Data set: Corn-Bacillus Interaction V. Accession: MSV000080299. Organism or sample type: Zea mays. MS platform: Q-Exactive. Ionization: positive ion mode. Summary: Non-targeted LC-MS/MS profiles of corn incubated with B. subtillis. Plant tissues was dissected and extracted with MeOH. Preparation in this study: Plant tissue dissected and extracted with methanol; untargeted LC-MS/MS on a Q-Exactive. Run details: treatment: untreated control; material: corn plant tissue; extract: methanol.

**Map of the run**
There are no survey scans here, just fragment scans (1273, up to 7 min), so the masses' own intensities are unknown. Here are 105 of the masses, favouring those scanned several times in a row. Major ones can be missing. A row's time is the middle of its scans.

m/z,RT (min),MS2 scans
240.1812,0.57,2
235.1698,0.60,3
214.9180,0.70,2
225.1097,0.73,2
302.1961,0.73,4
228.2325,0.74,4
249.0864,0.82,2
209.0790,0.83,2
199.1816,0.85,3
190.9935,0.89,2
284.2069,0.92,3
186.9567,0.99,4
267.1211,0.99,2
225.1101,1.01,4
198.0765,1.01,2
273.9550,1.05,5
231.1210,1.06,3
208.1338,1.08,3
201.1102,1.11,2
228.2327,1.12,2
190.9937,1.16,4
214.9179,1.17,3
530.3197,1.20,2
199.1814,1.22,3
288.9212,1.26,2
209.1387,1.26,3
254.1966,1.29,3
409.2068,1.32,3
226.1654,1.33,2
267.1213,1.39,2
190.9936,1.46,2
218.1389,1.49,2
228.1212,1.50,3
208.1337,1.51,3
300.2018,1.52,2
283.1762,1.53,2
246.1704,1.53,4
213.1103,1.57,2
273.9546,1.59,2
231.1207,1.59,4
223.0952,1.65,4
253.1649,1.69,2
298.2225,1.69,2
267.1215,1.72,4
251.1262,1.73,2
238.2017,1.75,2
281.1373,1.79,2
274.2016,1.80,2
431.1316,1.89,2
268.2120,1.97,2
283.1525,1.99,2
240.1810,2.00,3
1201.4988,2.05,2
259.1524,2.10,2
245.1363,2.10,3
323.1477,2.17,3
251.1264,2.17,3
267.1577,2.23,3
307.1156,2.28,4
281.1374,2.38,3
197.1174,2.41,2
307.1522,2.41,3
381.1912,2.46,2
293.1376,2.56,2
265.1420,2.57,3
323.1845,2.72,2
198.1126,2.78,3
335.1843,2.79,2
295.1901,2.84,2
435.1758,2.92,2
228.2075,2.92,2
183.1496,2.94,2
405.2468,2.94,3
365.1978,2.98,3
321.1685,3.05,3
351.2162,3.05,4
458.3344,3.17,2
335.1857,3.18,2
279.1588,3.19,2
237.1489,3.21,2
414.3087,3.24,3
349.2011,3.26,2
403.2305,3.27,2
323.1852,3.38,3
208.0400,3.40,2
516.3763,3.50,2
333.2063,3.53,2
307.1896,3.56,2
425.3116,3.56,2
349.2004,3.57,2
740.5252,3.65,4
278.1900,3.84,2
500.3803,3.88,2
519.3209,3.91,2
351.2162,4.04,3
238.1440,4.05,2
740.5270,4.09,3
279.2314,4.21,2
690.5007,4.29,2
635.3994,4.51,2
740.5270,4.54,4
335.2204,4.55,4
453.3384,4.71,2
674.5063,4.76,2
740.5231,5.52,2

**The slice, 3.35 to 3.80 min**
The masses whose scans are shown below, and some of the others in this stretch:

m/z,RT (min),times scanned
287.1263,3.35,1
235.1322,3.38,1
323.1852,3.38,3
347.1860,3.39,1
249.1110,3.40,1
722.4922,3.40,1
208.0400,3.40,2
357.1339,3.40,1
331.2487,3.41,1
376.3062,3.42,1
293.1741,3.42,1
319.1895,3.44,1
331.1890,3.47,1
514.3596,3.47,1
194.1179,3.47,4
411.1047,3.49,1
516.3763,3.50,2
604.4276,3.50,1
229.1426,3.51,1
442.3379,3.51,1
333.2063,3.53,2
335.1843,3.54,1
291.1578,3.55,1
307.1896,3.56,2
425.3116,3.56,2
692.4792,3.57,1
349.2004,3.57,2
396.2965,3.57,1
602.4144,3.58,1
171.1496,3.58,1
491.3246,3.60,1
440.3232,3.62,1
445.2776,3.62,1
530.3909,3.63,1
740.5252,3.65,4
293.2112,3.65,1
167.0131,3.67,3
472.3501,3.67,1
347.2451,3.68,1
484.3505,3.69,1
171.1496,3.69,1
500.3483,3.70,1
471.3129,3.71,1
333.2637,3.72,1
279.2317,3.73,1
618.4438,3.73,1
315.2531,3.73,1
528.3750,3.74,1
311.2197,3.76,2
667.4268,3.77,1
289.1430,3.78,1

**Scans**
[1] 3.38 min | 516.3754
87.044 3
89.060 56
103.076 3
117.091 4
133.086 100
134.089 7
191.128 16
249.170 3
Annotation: Best ion formula, uncertain: C24H54NO10+. (p = 0.75). Class: Organooxygen compounds.
Peak formulas, by exact mass:
- 191.128 C9H19O4+
- 133.086 C6H13O3+
- 89.060 C4H9O2+
Candidates for C24H50O10 [M+NH4]+, with the chance of each:
- 0.15 CC(CO)OCC(C)OCC(C)OCC(C)OCC(C)OCC(C)OCCOCCOCCO (in silico)
- 0.85 none of these

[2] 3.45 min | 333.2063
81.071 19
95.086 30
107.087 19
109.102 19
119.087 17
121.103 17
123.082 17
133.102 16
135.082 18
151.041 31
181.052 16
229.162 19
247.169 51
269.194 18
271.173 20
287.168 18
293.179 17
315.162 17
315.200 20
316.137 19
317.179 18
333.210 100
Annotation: Low-mass fragments fit 133.102 C10H13+, 119.087 C9H11+, 109.102 C8H13+, 107.087 C8H11+, 95.086 C7H11+, 81.071 C6H9+.

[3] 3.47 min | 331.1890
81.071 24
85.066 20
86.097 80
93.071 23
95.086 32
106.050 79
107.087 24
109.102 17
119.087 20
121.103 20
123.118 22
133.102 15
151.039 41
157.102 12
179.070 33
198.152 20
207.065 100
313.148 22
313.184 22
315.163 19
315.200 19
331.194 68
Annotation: Low-mass fragments fit 157.102 C12H13+, 133.102 C10H13+, 121.103 C9H13+, 109.102 C8H13+, 107.087 C8H11+, 106.050 C3H8NO3+, 95.086 C7H11+, 93.071 C7H9+, 86.097 C5H12N+, 85.066 C5H9O+, 81.071 C6H9+.

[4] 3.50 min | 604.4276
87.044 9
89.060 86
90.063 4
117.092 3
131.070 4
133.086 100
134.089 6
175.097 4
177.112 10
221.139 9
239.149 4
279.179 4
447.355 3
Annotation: Likely formula C28H58O12 ([M+NH4]+, ion C28H62NO12+). (p = 0.93). Class: Organooxygen compounds.
Peak formulas, by exact mass:
- 239.149 C10H23O6+
- 221.139 C10H21O5+
- 177.112 C8H17O4+
- 133.086 C6H13O3+
- 89.060 C4H9O2+
- 87.044 C4H7O2+
Candidates for C28H58O12 [M+NH4]+, with the chance of each:
- 0.09 CC(CO)OCC(C)OCC(C)OCC(C)OCC(C)OCC(C)OCCOCCOCCOCCOCCO (in silico)
- 0.04 CC(O)COC(C)COC(C)COC(C)COC(C)COC(C)COCCOCCOCCOCCOCCO (in silico)
- 0.87 none of these

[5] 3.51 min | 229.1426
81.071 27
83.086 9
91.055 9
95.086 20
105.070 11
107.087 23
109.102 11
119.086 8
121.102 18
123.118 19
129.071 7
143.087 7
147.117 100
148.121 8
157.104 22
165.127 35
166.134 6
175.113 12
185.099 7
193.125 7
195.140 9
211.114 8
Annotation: Tentative: FA 12:2;O2 (C12H20O4, [M+H]+). The places of the oxygens and of any double bond are not determined.
Peak formulas, by exact mass:
- 165.127 C11H17O+ (loss of CH2O2 + H2O)
- 147.117 C11H15+
- 129.071 C10H9+
- 123.118 C9H15+
- 121.102 C9H13+
- 119.086 C9H11+
- 109.102 C8H13+
- 107.087 C8H11+
- 105.070 C8H9+
- 95.086 C7H11+
- 91.055 C7H7+
- 83.086 C6H11+
- 81.071 C6H9+

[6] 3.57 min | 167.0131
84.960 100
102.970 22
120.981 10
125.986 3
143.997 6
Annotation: Reads as inorganic or metal-containing ion. (p = 0.80)

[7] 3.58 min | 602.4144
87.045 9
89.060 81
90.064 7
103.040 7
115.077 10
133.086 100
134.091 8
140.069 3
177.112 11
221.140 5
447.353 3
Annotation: Likely formula C28H56O12 ([M+NH4]+, ion C28H60NO12+). (p = 0.95).
Peak formulas, by exact mass:
- 221.140 C10H21O5+
- 177.112 C8H17O4+
- 133.086 C6H13O3+
- 115.077 C6H11O2+
- 103.040 C4H7O3+
- 89.060 C4H9O2+
- 87.045 C4H7O2+

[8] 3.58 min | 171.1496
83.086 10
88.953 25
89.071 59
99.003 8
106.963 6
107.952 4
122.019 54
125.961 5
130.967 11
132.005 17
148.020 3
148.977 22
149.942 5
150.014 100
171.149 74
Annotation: Best ion formula, uncertain: C9H19N2O+. This spectrum alone may not be enough to confirm it. Much of the strong signal is not assigned to this ion.

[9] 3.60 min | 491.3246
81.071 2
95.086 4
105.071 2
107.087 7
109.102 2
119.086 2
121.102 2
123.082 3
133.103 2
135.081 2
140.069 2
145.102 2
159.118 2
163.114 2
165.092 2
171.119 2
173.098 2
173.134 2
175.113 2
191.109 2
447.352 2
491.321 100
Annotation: Low-mass fragments fit 145.102 C11H13+, 123.082 C8H11O+, 121.102 C9H13+, 119.086 C9H11+, 109.102 C8H13+, 107.087 C8H11+, 105.071 C8H9+, 95.086 C7H11+, 81.071 C6H9+.

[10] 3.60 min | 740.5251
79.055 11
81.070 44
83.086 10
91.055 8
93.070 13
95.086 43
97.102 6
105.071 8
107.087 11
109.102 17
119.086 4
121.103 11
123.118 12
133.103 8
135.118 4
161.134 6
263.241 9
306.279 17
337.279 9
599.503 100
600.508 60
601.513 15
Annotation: phosphatidylethanolamine; PE 36:4; C41H74NO8P; [M+H]+. Sum composition; the individual chains are not resolved.
Peak formulas, by exact mass:
- 600.508 C35H71NO4P+
- 599.503 C39H67O4+
- 306.279 C20H36NO+
- 161.134 C12H17+
- 121.103 C9H13+
- 109.102 C8H13+
- 107.087 C8H11+
- 105.071 C8H9+
- 97.102 C7H13+
- 95.086 C7H11+
- 93.070 C7H9+
- 91.055 C7H7+
- 83.086 C6H11+
- 81.070 C6H9+
- 79.055 C6H7+

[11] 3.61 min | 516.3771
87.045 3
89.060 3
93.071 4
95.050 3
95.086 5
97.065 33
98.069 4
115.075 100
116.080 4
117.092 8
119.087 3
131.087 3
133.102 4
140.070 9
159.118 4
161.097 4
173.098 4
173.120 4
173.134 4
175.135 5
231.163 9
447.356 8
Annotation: Best ion formula, uncertain: C24H54NO10+. This spectrum alone may not be enough to confirm it. (p = 0.55).
Peak formulas, by exact mass:
- 117.092 C6H13O2+
- 115.075 C6H11O2+
- 97.065 C6H9O+
- 95.086 C7H11+

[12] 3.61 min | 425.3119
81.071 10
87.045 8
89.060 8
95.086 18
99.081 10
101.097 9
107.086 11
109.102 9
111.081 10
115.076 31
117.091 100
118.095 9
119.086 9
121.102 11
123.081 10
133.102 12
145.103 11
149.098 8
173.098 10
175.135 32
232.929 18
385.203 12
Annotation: [M+H]+ of C21H44O8; probably PPG (7), CC(O)COC(C)COC(C)COC(C)COC(C)COC(C)COC(C)CO or a near isomer. (p = 0.79). Class: Organooxygen compounds.
Peak formulas, by exact mass:
- 173.098 C12H13O+
- 133.102 C10H13+
- 123.081 C8H11O+
- 121.102 C9H13+
- 119.086 C9H11+
- 117.091 C6H13O2+
- 115.076 C6H11O2+
- 111.081 C7H11O+
- 109.102 C8H13+
- 107.086 C8H11+
- 101.097 C6H13O+
- 99.081 C6H11O+
- 95.086 C7H11+
- 89.060 C4H9O2+
- 87.045 C4H7O2+
- 81.071 C6H9+
Candidates for C21H44O8 [M+H]+, with the chance of each:
- 0.29 PPG (7), CC(O)COC(C)COC(C)COC(C)COC(C)COC(C)COC(C)CO
- 0.05 CC(O)COCC(C)OCC(C)OCC(C)OCC(C)OCC(C)OCC(C)O
- 0.04 OCCCOCCCOCCCOCCCOCCCOCCCOCCCO
- 0.62 none of these

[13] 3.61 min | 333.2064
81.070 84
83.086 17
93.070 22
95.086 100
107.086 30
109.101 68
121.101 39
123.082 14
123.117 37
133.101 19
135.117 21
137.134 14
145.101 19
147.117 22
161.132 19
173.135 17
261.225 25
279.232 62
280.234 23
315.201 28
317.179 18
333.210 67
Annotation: Low-mass fragments fit 161.132 C12H17+, 147.117 C11H15+, 145.101 C11H13+, 135.117 C10H15+, 133.101 C10H13+, 123.117 C9H15+, 123.082 C8H11O+, 121.101 C9H13+, 109.101 C8H13+, 107.086 C8H11+, 95.086 C7H11+, 93.070 C7H9+, 83.086 C6H11+, 81.070 C6H9+. Tentative formulas, best first: C20H29O4+ 0.30. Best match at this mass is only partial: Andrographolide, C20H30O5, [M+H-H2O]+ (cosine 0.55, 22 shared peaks). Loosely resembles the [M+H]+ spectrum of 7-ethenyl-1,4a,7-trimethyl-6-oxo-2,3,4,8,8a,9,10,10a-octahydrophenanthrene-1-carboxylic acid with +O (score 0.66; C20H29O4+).

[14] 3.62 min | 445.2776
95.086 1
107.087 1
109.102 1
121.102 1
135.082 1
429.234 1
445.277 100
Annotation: Likely formula C21H42O8 ([M+Na]+, ion C21H42NaO8+). (p = 0.92). Class: Organooxygen compounds. Another ion of the same compound would help confirm this.
Peak formulas, by exact mass:
- 445.277 C21H42NaO8+ (precursor)
- 121.102 C9H13+
- 109.102 C8H13+
- 107.087 C8H11+
- 95.086 C7H11+

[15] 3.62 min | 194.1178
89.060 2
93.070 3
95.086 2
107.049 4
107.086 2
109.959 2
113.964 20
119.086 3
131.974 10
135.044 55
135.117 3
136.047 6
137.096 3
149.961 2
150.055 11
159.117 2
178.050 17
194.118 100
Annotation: Likely formula C11H15NO2 ([M+H]+, ion C11H16NO2+). (p = 0.72).
Peak formulas, by exact mass:
- 194.118 C11H16NO2+ (precursor)
- 150.055 C8H8NO2+ (loss of C3H8)
- 137.096 C9H13O+ (loss of C2H3NO)
- 135.117 C10H15+ (loss of CHNO2)
- 135.044 C8H7O2+ (loss of C3H9N)
- 119.086 C9H11+ (loss of C2H5NO2)
- 107.049 C7H7O+ (loss of C4H9NO)
- 93.070 C7H9+

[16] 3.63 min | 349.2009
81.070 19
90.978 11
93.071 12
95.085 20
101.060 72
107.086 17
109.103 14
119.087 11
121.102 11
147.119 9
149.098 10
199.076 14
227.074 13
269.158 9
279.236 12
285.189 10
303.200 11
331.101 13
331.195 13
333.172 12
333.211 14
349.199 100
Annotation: Composition C20H29O5+; not identified further.

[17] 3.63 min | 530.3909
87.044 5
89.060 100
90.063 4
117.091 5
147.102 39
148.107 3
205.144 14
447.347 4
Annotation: Likely formula C25H52O10 ([M+NH4]+, ion C25H56NO10+). (p = 0.94).
Peak formulas, by exact mass:
- 205.144 C10H21O4+
- 147.102 C7H15O3+
- 117.091 C6H13O2+
- 89.060 C4H9O2+
- 87.044 C4H7O2+
Candidates for C25H52O10 [M+NH4]+, with the chance of each:
- 0.08 CC(CO)OCC(C)OCC(C)OCC(C)OCC(C)OCC(C)OCC(C)OCCOCCO (in silico)
- 0.03 COCC(O)COC(C)COC(C)COC(C)COC(C)COC(C)COC(C)COC(C)CO
- 0.89 none of these

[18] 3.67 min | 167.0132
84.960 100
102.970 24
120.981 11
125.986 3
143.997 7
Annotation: Reads as inorganic or metal-containing ion. (p = 0.80)

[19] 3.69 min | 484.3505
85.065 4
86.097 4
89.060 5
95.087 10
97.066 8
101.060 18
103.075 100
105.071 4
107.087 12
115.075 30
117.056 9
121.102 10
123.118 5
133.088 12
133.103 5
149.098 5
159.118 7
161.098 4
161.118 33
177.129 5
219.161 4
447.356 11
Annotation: Low-mass fragments fit 159.118 C12H15+, 121.102 C9H13+, 107.087 C8H11+, 95.087 C7H11+, 89.060 C4H9O2+.

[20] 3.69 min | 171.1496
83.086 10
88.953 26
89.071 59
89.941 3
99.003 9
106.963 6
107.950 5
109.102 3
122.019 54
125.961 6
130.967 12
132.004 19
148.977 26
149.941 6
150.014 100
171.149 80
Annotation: Best ion formula, uncertain: C9H19N2O+. This spectrum alone may not be enough to confirm it. Much of the strong signal is not assigned to this ion.

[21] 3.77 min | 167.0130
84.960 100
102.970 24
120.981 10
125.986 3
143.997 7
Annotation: Reads as inorganic or metal-containing ion. (p = 0.80)

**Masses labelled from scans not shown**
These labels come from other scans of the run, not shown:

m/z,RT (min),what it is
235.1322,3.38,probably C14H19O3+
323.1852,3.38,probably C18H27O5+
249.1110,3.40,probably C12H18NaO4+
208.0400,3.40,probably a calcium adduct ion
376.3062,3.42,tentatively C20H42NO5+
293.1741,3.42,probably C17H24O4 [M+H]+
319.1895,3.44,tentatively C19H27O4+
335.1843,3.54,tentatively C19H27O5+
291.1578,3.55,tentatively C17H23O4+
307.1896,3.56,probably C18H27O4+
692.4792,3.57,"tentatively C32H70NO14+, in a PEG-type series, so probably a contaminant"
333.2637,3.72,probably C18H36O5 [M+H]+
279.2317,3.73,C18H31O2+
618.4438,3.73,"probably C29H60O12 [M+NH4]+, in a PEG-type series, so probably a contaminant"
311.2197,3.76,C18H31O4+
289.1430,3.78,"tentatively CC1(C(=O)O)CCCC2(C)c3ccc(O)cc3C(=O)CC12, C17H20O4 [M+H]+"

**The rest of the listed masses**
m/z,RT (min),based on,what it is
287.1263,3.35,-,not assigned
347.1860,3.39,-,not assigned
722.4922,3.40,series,"probably a PEG-type polymer or detergent, in a series with steps of C2H4O"
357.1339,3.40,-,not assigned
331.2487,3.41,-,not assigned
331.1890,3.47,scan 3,not assigned
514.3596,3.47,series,"probably a PEG-type polymer or detergent, in a series with steps of C2H4O"
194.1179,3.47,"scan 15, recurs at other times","probably C11H15NO2 [M+H]+ (perhaps background, or a peak's tail)"
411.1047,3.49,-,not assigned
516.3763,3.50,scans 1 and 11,"tentatively C24H54NO10+, in a PEG-type series, so probably a contaminant"
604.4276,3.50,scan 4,"probably C28H58O12 [M+NH4]+, in a PEG-type series, so probably a contaminant"
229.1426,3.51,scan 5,"tentatively FA 12:2;O2 or an isomer, C12H20O4 [M+H]+"
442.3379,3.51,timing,"probably [M+NH4]+ of the molecule that gives 425.3116 (likely PPG (7) or an isomer), usually a lab contaminant"
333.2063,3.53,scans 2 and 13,not assigned
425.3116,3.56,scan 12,"likely PPG (7) or an isomer, C21H44O8 [M+H]+, usually a lab contaminant"
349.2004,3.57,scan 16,probably C20H29O5+
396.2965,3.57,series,"probably a PEG-type polymer or detergent, in a series with steps of C2H4O"
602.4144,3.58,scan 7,"probably C28H56O12 [M+NH4]+, in a PEG-type series, so probably a contaminant"
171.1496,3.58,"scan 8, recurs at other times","tentatively C9H19N2O+ (the spectrum may be mixed) (perhaps background, or a peak's tail)"
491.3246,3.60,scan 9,not assigned
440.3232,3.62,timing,probably [M+NH4]+ of the molecule that gives 445.2776 (C21H42O8)
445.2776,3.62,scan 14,probably C21H42O8 [M+Na]+
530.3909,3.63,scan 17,"probably C25H52O10 [M+NH4]+, in a PEG-type series, so probably a contaminant"
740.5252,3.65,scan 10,"PE 36:4, C41H74NO8P [M+H]+"
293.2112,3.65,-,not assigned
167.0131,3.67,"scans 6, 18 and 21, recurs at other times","probably an inorganic or metal-containing ion (perhaps background, or a peak's tail)"
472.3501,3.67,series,"probably a PEG-type polymer or detergent, in a series with steps of C2H4O"
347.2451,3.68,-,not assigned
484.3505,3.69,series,"probably a PEG-type polymer or detergent, in a series with steps of C2H4O"
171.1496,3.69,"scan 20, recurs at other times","tentatively C9H19N2O+ (the spectrum may be mixed) (perhaps background, or a peak's tail)"
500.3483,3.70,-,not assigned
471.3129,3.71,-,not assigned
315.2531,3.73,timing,probably [M+H-H2O]+ of the molecule that gives 333.2637 (C18H36O5)
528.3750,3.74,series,"probably a PEG-type polymer or detergent, in a series with steps of C2H4O"
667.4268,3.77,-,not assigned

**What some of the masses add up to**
- At 3.56 min, 2 masses probably come from one molecule, likely PPG (7) or an isomer (C21H44O8), usually a lab contaminant: 425.3116 [M+H]+ and 442.3379 [M+NH4]+.
- At 3.62 min, 2 masses probably come from one molecule, C21H42O8: 445.2776 [M+Na]+ and 440.3232 [M+NH4]+.
- At 3.72 min, 2 masses probably come from one molecule, C18H36O5: 333.2637 [M+H]+ and 315.2531 [M+H-H2O]+.